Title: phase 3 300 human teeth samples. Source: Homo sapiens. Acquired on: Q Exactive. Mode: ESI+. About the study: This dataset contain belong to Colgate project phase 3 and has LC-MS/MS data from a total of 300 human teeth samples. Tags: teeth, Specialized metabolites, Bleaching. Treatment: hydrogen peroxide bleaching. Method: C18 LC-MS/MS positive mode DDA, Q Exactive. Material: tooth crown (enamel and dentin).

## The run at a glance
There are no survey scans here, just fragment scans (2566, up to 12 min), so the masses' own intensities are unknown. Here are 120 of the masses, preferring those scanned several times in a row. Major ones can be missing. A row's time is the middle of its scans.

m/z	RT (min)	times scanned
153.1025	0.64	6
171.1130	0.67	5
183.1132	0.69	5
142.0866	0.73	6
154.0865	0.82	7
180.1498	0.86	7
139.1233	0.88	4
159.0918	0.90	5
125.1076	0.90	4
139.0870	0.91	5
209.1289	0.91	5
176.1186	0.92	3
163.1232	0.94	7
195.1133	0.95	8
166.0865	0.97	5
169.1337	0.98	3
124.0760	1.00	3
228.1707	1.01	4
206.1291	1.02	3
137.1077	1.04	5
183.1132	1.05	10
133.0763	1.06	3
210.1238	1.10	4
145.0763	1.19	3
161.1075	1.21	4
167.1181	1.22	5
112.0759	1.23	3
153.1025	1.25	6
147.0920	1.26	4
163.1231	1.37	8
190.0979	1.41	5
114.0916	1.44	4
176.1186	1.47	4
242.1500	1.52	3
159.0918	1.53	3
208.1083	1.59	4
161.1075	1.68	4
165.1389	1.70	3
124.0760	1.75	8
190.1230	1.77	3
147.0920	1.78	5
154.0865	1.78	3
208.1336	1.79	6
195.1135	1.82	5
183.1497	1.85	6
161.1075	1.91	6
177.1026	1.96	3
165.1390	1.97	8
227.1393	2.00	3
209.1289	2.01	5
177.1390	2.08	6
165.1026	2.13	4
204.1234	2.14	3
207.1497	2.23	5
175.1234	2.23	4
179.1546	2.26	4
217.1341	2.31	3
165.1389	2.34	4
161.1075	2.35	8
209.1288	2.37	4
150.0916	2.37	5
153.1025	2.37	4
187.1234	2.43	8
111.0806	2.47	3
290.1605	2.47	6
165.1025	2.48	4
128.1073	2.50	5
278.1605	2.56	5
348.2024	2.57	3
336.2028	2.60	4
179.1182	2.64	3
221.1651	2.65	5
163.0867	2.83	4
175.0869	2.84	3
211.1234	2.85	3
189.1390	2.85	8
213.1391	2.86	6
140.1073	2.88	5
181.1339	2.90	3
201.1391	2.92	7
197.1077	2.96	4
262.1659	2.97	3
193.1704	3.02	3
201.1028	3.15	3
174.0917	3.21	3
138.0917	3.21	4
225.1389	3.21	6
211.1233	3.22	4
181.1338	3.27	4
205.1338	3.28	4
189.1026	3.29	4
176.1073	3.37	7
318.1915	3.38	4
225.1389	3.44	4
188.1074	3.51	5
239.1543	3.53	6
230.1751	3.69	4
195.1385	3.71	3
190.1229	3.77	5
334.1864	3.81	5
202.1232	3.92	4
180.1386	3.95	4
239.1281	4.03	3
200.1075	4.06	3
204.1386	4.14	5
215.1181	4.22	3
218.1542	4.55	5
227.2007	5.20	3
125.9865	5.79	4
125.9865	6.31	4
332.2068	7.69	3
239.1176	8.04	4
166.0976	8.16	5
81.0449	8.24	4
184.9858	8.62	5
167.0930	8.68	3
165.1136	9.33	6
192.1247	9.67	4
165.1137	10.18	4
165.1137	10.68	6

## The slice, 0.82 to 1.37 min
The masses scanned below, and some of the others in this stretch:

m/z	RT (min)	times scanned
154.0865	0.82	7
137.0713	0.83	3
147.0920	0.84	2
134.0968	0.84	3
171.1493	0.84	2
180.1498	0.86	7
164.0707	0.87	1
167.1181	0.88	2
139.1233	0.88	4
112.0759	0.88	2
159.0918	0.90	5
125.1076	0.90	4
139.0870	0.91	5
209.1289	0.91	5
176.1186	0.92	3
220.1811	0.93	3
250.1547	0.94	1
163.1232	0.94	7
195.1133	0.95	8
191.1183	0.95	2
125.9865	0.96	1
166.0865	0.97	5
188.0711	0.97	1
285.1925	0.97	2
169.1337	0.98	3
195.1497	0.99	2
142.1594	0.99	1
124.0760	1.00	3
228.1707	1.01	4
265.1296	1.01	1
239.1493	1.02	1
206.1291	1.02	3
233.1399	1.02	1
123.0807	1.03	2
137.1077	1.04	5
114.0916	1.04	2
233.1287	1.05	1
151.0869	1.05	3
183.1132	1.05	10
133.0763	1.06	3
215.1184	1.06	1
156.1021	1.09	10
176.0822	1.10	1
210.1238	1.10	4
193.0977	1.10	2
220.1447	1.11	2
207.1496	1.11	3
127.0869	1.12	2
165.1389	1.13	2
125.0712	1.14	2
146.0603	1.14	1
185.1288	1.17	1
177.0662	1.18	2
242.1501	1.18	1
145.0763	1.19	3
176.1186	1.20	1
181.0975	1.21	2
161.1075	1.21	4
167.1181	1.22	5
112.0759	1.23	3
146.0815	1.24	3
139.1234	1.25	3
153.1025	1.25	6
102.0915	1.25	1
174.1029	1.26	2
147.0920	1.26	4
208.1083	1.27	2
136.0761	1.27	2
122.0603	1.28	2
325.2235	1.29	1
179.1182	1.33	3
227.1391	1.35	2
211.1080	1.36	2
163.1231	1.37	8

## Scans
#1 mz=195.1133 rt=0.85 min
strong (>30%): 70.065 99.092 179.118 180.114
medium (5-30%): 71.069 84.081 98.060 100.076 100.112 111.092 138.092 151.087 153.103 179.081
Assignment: Ion formula probably C10H15N2O2+.
Assigned peaks: 179.081 = C9H11N2O2+ (CH4 lost); 153.103 = C8H13N2O+ (C2H2O lost); 151.087 = C8H11N2O+ (C2H4O lost); 138.092 = C8H12NO+ (C2H3NO lost); 111.092 = C6H11N2+ (C4H4O2 lost); 100.076 = C5H10NO+ (C5H5NO lost); 99.092 = C5H11N2+ (C5H4O2 lost); 98.060 = C5H8NO+ (C5H7NO lost); 84.081 = C5H10N+ (C5H5NO2 lost); 70.065 = C4H8N+ (C6H7NO2 lost)
Chance of each structure for C10H14N2O2 [M+H]+: 0.27 O=C1C2CCCN2C(=O)C2CCCN12; 0.73 not listed

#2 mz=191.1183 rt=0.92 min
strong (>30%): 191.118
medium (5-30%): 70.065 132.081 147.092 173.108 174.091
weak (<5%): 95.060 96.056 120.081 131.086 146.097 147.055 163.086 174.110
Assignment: The ion is C11H15N2O+.
Assigned peaks: 191.118 = C11H15N2O+ (precursor); 173.108 = C11H13N2+ (H2O lost); 163.086 = C9H11N2O+ (C2H4 lost); 147.092 = C9H11N2+ (C2H4O lost); 147.055 = C8H7N2O+ (C3H8 lost); 146.097 = C10H12N+ (CH3NO lost); 132.081 = C9H10N+ (C2H5NO lost); 131.086 = C10H11+ (CH4N2O lost); 120.081 = C8H10N+ (C3H5NO lost); 95.060 = C5H7N2+ (C6H8O lost); 70.065 = C4H8N+ (C7H7NO lost)

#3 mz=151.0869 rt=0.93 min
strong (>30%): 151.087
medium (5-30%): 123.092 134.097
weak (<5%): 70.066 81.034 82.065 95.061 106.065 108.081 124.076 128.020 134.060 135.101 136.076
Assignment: The ion is C8H11N2O+. Possibly formed in the source.
Assigned peaks: 151.087 = C8H11N2O+ (precursor); 134.060 = C8H8NO+ (NH3 lost); 124.076 = C7H10NO+ (HCN lost); 123.092 = C7H11N2+ (CO lost); 108.081 = C7H10N+ (HNCO lost); 106.065 = C7H8N+ (CH3NO lost); 95.061 = C5H7N2+ (C3H4O lost); 82.065 = C5H8N+ (C3H3NO lost); 81.034 = C5H5O+ (C3H6N2 lost); 70.066 = C4H8N+ (C4H3NO lost)

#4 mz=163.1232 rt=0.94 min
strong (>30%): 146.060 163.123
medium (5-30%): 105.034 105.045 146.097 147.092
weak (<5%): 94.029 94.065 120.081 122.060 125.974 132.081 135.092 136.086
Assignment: The ion is C10H15N2+. Possibly formed in the source.

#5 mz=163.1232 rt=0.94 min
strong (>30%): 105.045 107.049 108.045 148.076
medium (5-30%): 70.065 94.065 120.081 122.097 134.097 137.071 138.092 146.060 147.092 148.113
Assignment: The ion is C10H15N2+. Possibly formed in the source. Some main peaks are unassigned, so the spectrum may be mixed.

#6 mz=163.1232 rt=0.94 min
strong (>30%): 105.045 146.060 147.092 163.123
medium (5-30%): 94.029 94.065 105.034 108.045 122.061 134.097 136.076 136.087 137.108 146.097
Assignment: The ion is C10H15N2+. Possibly formed in the source.

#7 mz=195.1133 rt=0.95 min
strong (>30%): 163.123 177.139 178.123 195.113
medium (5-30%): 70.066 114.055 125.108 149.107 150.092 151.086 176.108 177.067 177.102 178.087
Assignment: The ion is C10H15N2O2+.

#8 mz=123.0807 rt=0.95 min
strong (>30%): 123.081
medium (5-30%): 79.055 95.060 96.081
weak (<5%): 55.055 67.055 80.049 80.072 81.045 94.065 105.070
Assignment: C8H11O+; most likely C8H10O as [M+H]+. No structure assigned.

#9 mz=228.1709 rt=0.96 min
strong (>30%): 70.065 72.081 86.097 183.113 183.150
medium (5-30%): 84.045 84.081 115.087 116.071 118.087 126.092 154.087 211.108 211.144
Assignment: Ion formula probably C11H22N3O2+.
Assigned peaks: 211.144 = C11H19N2O2+ (NH3 lost); 183.150 = C10H19N2O+ (CH3NO lost); 183.113 = C9H15N2O2+ (C2H7N lost); 154.087 = C8H12NO2+ (C3H10N2 lost); 126.092 = C7H12NO+ (C4H10N2O lost); 118.087 = C5H12NO2+ (C6H10N2 lost); 116.071 = C5H10NO2+ (C6H12N2 lost); 115.087 = C5H11N2O+ (C6H11NO lost); 86.097 = C5H12N+ (C6H10N2O2 lost); 84.081 = C5H10N+ (C6H12N2O2 lost); 84.045 = C4H6NO+ (C7H16N2O lost); 72.081 = C4H10N+ (C7H12N2O2 lost); 70.065 = C4H8N+ (C7H14N2O2 lost)

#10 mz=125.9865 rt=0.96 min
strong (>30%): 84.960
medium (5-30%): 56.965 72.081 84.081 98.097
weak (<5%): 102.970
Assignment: Probably not a sample metabolite as such: calcium adduct ion, CaC3H4NO2+.

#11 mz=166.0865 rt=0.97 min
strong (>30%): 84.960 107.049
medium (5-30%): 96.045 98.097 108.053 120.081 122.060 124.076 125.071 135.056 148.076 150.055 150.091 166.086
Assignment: The ion is C9H12NO2+.
Assigned peaks: 166.086 = C9H12NO2+ (precursor); 150.055 = C8H8NO2+ (CH4 lost); 148.076 = C9H10NO+ (H2O lost); 124.076 = C7H10NO+ (C2H2O lost); 122.060 = C7H8NO+ (C2H4O lost); 120.081 = C8H10N+ (CH2O2 lost); 107.049 = C7H7O+ (C2H5NO lost); 96.045 = C5H6NO+ (C4H6O lost)

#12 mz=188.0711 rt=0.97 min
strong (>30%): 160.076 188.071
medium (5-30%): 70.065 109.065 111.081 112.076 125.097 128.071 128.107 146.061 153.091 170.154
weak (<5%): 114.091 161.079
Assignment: Ion formula probably C11H10NO2+.
Assigned peaks: 188.071 = C11H10NO2+ (precursor); 160.076 = C10H10NO+ (CO lost); 146.061 = C9H8NO+ (C2H2O lost)

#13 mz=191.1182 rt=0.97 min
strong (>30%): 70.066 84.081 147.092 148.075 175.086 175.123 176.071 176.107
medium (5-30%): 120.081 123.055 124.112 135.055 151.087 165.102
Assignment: Ion formula probably C11H15N2O+.
Assigned peaks: 175.086 = C10H11N2O+ (CH4 lost); 165.102 = C9H13N2O+ (C2H2 lost); 151.087 = C8H11N2O+ (C3H4 lost); 148.075 = C9H10NO+ (C2H5N lost); 147.092 = C9H11N2+ (C2H4O lost); 135.055 = C7H7N2O+ (C4H8 lost); 124.112 = C8H14N+ (C3HNO lost); 123.055 = C6H7N2O+ (C5H8 lost); 120.081 = C8H10N+ (C3H5NO lost); 84.081 = C5H10N+ (C6H5NO lost); 70.066 = C4H8N+ (C7H7NO lost)

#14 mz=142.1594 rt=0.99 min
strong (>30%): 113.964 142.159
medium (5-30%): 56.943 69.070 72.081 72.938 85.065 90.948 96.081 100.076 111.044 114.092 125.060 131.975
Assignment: Ion formula probably C9H20N+. This spectrum alone may not be enough to confirm it. Some main peaks are unassigned, so the spectrum may be mixed.

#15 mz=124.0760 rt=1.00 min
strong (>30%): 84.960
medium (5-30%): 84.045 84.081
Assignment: Ion formula probably C7H10NO+. This scan alone may not settle the call. Some main peaks are unassigned, so the spectrum may be mixed.

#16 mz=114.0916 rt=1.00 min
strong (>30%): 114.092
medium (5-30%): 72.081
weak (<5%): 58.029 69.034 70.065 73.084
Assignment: C6H12NO+; most likely C6H11NO as [M+H]+. No structure assigned.
Assigned peaks: 114.092 = C6H12NO+ (precursor); 72.081 = C4H10N+ (C2H2O lost); 70.065 = C4H8N+ (C2H4O lost); 69.034 = C4H5O+ (C2H7N lost); 58.029 = C2H4NO+ (C4H8 lost)

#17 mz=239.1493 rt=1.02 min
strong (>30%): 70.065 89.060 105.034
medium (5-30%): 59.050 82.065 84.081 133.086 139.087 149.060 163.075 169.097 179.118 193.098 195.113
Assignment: By mass alone: 169.097 C8H13N2O2+, 139.087 C7H11N2O+, 133.086 C6H13O3+, 89.060 C4H9O2+, 84.081 C5H10N+, 82.065 C5H8N+, 70.065 C4H8N+, 59.050 C3H7O+. Often a marker: 133.086 (polyethylene glycol unit), 89.060 (polyethylene glycol unit), 70.065 (proline immonium); isomers are possible.

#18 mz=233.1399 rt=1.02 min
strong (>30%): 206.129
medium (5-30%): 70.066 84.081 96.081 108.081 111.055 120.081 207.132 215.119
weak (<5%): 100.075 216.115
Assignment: The ion is C12H17N4O+.
Assigned peaks: 206.129 = C11H16N3O+ (HCN lost); 120.081 = C8H10N+ (C4H7N3O lost); 111.055 = C5H7N2O+ (C7H10N2 lost); 108.081 = C7H10N+ (C5H7N3O lost); 100.075 = C5H10NO+ (C7H7N3 lost); 96.081 = C6H10N+ (C6H7N3O lost); 84.081 = C5H10N+ (C7H7N3O lost); 70.066 = C4H8N+ (C8H9N3O lost)

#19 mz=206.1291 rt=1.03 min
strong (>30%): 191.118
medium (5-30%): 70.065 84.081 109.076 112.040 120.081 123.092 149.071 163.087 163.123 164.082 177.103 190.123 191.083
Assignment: Ion formula probably C11H16N3O+. This scan alone may not settle the call.

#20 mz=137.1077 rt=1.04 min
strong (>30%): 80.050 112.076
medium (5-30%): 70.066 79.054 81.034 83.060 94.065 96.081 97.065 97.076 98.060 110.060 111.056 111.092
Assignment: Ion formula probably C8H13N2+.
Assigned peaks: 111.092 = C6H11N2+ (C2H2 lost); 97.076 = C5H9N2+ (C3H4 lost); 96.081 = C6H10N+ (C2H3N lost); 94.065 = C6H8N+ (C2H5N lost); 83.060 = C4H7N2+ (C4H6 lost); 80.050 = C5H6N+ (C3H7N lost); 79.054 = C6H7+ (C2H6N2 lost); 70.066 = C4H8N+ (C4H5N lost)

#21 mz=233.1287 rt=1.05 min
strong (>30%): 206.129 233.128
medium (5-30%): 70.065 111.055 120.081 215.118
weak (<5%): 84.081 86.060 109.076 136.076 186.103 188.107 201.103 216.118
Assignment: Ion formula probably C13H17N2O2+.

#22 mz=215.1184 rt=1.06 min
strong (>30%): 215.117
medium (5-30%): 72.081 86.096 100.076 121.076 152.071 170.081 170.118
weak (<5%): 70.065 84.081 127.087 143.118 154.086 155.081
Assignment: Ion formula probably C13H15N2O+.
Assigned peaks: 215.117 = C13H15N2O+ (precursor); 127.087 = C6H11N2O+ (C7H4 lost); 121.076 = C7H9N2+ (C6H6O lost); 100.076 = C5H10NO+ (C8H5N lost); 84.081 = C5H10N+ (C8H5NO lost); 72.081 = C4H10N+ (C9H5NO lost); 70.065 = C4H8N+ (C9H7NO lost)

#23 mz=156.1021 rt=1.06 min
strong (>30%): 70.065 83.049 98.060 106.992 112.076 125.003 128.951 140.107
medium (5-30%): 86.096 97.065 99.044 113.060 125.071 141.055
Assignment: C8H14NO2+; most likely C8H13NO2 as [M+H]+. No structure assigned.
Assigned peaks: 113.060 = C6H9O2+ (C2H5N lost); 112.076 = C6H10NO+ (C2H4O lost); 99.044 = C5H7O2+ (C3H7N lost); 98.060 = C5H8NO+ (C3H6O lost); 97.065 = C6H9O+ (C2H5NO lost); 86.096 = C5H12N+ (C3H2O2 lost); 83.049 = C5H7O+ (C3H7NO lost); 70.065 = C4H8N+ (C4H6O2 lost)

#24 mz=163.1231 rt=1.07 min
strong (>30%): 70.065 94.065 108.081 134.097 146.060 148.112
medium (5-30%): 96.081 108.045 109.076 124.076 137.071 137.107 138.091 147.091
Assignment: The ion is C10H15N2+.
Assigned peaks: 147.091 = C9H11N2+ (CH4 lost); 137.107 = C8H13N2+ (C2H2 lost); 134.097 = C9H12N+ (CH3N lost); 109.076 = C6H9N2+ (C4H6 lost); 108.081 = C7H10N+ (C3H5N lost); 96.081 = C6H10N+ (C4H5N lost); 94.065 = C6H8N+ (C4H7N lost); 70.065 = C4H8N+ (C6H7N lost)

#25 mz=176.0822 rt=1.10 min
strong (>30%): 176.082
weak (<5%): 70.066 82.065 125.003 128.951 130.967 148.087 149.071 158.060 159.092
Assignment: Ion formula probably C9H10N3O+. This scan alone may not settle the call.

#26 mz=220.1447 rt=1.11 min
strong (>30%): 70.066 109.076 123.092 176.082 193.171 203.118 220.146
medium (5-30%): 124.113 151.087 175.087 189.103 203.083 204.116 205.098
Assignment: C12H18N3O+; most likely C12H17N3O as [M+H]+. No structure assigned.
Assigned peaks: 220.146 = C12H18N3O+ (precursor); 203.118 = C12H15N2O+ (NH3 lost); 189.103 = C11H13N2O+ (CH5N lost); 176.082 = C9H10N3O+ (C3H8 lost); 175.087 = C10H11N2O+ (C2H7N lost); 151.087 = C8H11N2O+ (C4H7N lost); 124.113 = C8H14N+ (C4H4N2O lost); 123.092 = C7H11N2+ (C5H7NO lost); 109.076 = C6H9N2+ (C6H9NO lost); 70.066 = C4H8N+ (C8H10N2O lost)

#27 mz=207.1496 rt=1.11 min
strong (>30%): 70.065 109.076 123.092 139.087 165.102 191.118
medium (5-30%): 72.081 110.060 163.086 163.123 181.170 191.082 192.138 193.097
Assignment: C12H19N2O+; most likely C12H18N2O as [M+H]+. No structure assigned. This scan alone may not settle the call.
Assigned peaks: 191.118 = C11H15N2O+ (CH4 lost); 165.102 = C9H13N2O+ (C3H6 lost); 163.123 = C10H15N2+ (C2H4O lost); 163.086 = C9H11N2O+ (C3H8 lost); 139.087 = C7H11N2O+ (C5H8 lost); 123.092 = C7H11N2+ (C5H8O lost); 110.060 = C6H8NO+ (C6H11N lost); 109.076 = C6H9N2+ (C6H10O lost); 72.081 = C4H10N+ (C8H9NO lost); 70.065 = C4H8N+ (C8H11NO lost)

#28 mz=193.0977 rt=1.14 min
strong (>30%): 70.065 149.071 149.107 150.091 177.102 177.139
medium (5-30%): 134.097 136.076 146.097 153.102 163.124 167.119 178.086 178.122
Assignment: Ion formula probably C10H13N2O2+. This scan alone may not settle the call.
Assigned peaks: 150.091 = C9H12NO+ (HNCO lost); 149.107 = C9H13N2+ (CO2 lost); 149.071 = C8H9N2O+ (C2H4O lost); 136.076 = C8H10NO+ (C2H3NO lost); 134.097 = C9H12N+ (CHNO2 lost); 70.065 = C4H8N+ (C6H5NO2 lost)
Chance of each structure: 0.09 O=C1C2CCCN2C(=O)C2=CCCN12 as [M+H]+ (in silico); 0.03 Pelopurin A, O=C1C2CCCN2C(=O)C2(O)CCCN12 as [M+H-H2O]+; 0.88 not listed

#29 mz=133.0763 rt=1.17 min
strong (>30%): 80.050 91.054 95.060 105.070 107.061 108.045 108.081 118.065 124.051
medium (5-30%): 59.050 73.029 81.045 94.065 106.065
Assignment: Ion formula probably C8H9N2+.

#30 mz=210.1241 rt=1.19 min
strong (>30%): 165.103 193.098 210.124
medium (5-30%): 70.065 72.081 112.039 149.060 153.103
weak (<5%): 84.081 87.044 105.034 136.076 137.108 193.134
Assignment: The ion is C10H16N3O2+.
Assigned peaks: 210.124 = C10H16N3O2+ (precursor); 193.098 = C10H13N2O2+ (NH3 lost); 165.103 = C9H13N2O+ (CH3NO lost); 153.103 = C8H13N2O+ (C2H3NO lost); 149.060 = C9H9O2+ (CH7N3 lost); 137.108 = C8H13N2+ (C2H3NO2 lost); 136.076 = C8H10NO+ (C2H6N2O lost); 112.039 = C5H6NO2+ (C5H10N2 lost); 105.034 = C7H5O+ (C3H11N3O lost); 87.044 = C4H7O2+ (C6H9N3 lost); 84.081 = C5H10N+ (C5H6N2O2 lost); 72.081 = C4H10N+ (C6H6N2O2 lost); 70.065 = C4H8N+ (C6H8N2O2 lost)

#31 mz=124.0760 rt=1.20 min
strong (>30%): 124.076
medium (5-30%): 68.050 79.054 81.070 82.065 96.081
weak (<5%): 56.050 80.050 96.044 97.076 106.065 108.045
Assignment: The ion is C7H10NO+.
Assigned peaks: 124.076 = C7H10NO+ (precursor); 108.045 = C6H6NO+ (CH4 lost); 106.065 = C7H8N+ (H2O lost); 96.081 = C6H10N+ (CO lost); 96.044 = C5H6NO+ (C2H4 lost); 82.065 = C5H8N+ (C2H2O lost); 81.070 = C6H9+ (HNCO lost); 80.050 = C5H6N+ (C2H4O lost); 79.054 = C6H7+ (CH3NO lost); 68.050 = C4H6N+ (C3H4O lost); 56.050 = C3H6N+ (C4H4O lost)

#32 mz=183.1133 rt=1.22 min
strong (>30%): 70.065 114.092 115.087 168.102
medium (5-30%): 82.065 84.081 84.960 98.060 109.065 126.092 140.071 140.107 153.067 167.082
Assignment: Ion formula probably C9H15N2O2+.
Assigned peaks: 167.082 = C8H11N2O2+ (CH4 lost); 153.067 = C7H9N2O2+ (C2H6 lost); 140.107 = C8H14NO+ (HNCO lost); 140.071 = C7H10NO2+ (C2H5N lost); 126.092 = C7H12NO+ (C2H3NO lost); 115.087 = C5H11N2O+ (C4H4O lost); 114.092 = C6H12NO+ (C3H3NO lost); 109.065 = C7H9O+ (C2H6N2O lost); 98.060 = C5H8NO+ (C4H7NO lost); 84.081 = C5H10N+ (C4H5NO2 lost); 82.065 = C5H8N+ (C4H7NO2 lost); 70.065 = C4H8N+ (C5H7NO2 lost)

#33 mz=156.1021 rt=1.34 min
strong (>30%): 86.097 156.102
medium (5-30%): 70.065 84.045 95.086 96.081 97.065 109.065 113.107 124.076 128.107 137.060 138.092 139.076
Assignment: The ion is C8H14NO2+.
Assigned peaks: 156.102 = C8H14NO2+ (precursor); 139.076 = C8H11O2+ (NH3 lost); 138.092 = C8H12NO+ (H2O lost); 128.107 = C7H14NO+ (CO lost); 124.076 = C7H10NO+ (CH4O lost); 109.065 = C7H9O+ (CH5NO lost); 97.065 = C6H9O+ (C2H5NO lost); 96.081 = C6H10N+ (C2H4O2 lost); 95.086 = C7H11+ (CH3NO2 lost); 86.097 = C5H12N+ (C3H2O2 lost); 84.045 = C4H6NO+ (C4H8O lost); 70.065 = C4H8N+ (C4H6O2 lost)

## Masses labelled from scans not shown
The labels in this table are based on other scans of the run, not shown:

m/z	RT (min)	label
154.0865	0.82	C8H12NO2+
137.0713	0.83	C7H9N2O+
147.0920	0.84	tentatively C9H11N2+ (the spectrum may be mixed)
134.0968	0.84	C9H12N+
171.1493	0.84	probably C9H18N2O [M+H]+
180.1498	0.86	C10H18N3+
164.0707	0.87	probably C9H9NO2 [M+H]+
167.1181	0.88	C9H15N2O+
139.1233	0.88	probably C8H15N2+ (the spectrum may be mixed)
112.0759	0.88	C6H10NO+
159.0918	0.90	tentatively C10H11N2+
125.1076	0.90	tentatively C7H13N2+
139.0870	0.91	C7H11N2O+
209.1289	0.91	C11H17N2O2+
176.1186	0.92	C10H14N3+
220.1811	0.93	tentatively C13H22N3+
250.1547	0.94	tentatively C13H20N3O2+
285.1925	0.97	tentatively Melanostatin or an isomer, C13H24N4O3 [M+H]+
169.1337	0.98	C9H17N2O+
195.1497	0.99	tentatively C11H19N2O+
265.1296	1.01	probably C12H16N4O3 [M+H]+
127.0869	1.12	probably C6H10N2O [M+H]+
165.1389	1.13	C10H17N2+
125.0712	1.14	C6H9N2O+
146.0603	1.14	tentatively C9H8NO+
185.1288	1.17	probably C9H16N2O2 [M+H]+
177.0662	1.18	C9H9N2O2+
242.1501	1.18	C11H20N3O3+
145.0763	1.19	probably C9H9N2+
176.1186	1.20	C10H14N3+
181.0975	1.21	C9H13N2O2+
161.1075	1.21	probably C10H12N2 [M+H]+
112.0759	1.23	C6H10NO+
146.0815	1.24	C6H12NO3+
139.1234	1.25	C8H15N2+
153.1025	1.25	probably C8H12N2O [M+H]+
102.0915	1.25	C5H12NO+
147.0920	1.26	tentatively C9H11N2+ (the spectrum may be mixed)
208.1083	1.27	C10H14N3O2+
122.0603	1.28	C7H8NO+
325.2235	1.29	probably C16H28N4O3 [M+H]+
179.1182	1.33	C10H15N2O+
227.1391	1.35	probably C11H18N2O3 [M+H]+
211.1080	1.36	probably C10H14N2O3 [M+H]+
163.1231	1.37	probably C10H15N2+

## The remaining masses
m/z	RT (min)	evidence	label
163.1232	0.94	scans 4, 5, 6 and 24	probably C10H15N2+
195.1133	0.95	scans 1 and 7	tentatively C10H15N2O2+
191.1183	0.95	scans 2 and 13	C11H15N2O+
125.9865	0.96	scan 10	probably a calcium adduct ion
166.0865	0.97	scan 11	C9H12NO2+
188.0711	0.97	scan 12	tentatively C11H10NO2+
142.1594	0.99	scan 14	tentatively C9H20N+ (the spectrum may be mixed)
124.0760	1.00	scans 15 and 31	tentatively C7H10NO+ (the spectrum may be mixed)
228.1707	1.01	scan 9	tentatively C11H22N3O2+
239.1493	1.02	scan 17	not assigned
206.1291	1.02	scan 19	tentatively C11H16N3O+
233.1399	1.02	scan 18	C12H17N4O+
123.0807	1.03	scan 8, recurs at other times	probably C8H10O [M+H]+ (perhaps background, or a peak's tail)
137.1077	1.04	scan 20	tentatively C8H13N2+
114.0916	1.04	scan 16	probably C6H11NO [M+H]+
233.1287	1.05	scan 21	tentatively C13H17N2O2+
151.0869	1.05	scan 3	C8H11N2O+
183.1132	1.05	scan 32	tentatively C9H15N2O2+
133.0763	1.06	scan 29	tentatively C8H9N2+
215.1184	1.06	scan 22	tentatively C13H15N2O+
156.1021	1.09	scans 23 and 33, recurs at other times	probably C8H13NO2 [M+H]+ (perhaps background, or a peak's tail)
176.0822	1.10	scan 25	tentatively C9H10N3O+
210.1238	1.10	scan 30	C10H16N3O2+
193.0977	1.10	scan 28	tentatively C10H13N2O2+
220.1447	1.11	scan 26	probably C12H17N3O [M+H]+
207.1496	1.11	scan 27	probably C12H18N2O [M+H]+
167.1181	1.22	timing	probably [M+H-H2O]+ of the molecule that gives 185.1288 (C9H16N2O2)
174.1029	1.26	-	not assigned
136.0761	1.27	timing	probably [M+H-NH3]+ of the molecule that gives 153.1025 (C8H12N2O)

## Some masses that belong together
- At 1.17 min, 2 masses probably come from one molecule, C9H16N2O2: 185.1288 [M+H]+ and 167.1181 [M+H-H2O]+.
- At 1.25 min, 2 masses probably come from one molecule, C8H12N2O: 153.1025 [M+H]+ and 136.0761 [M+H-NH3]+.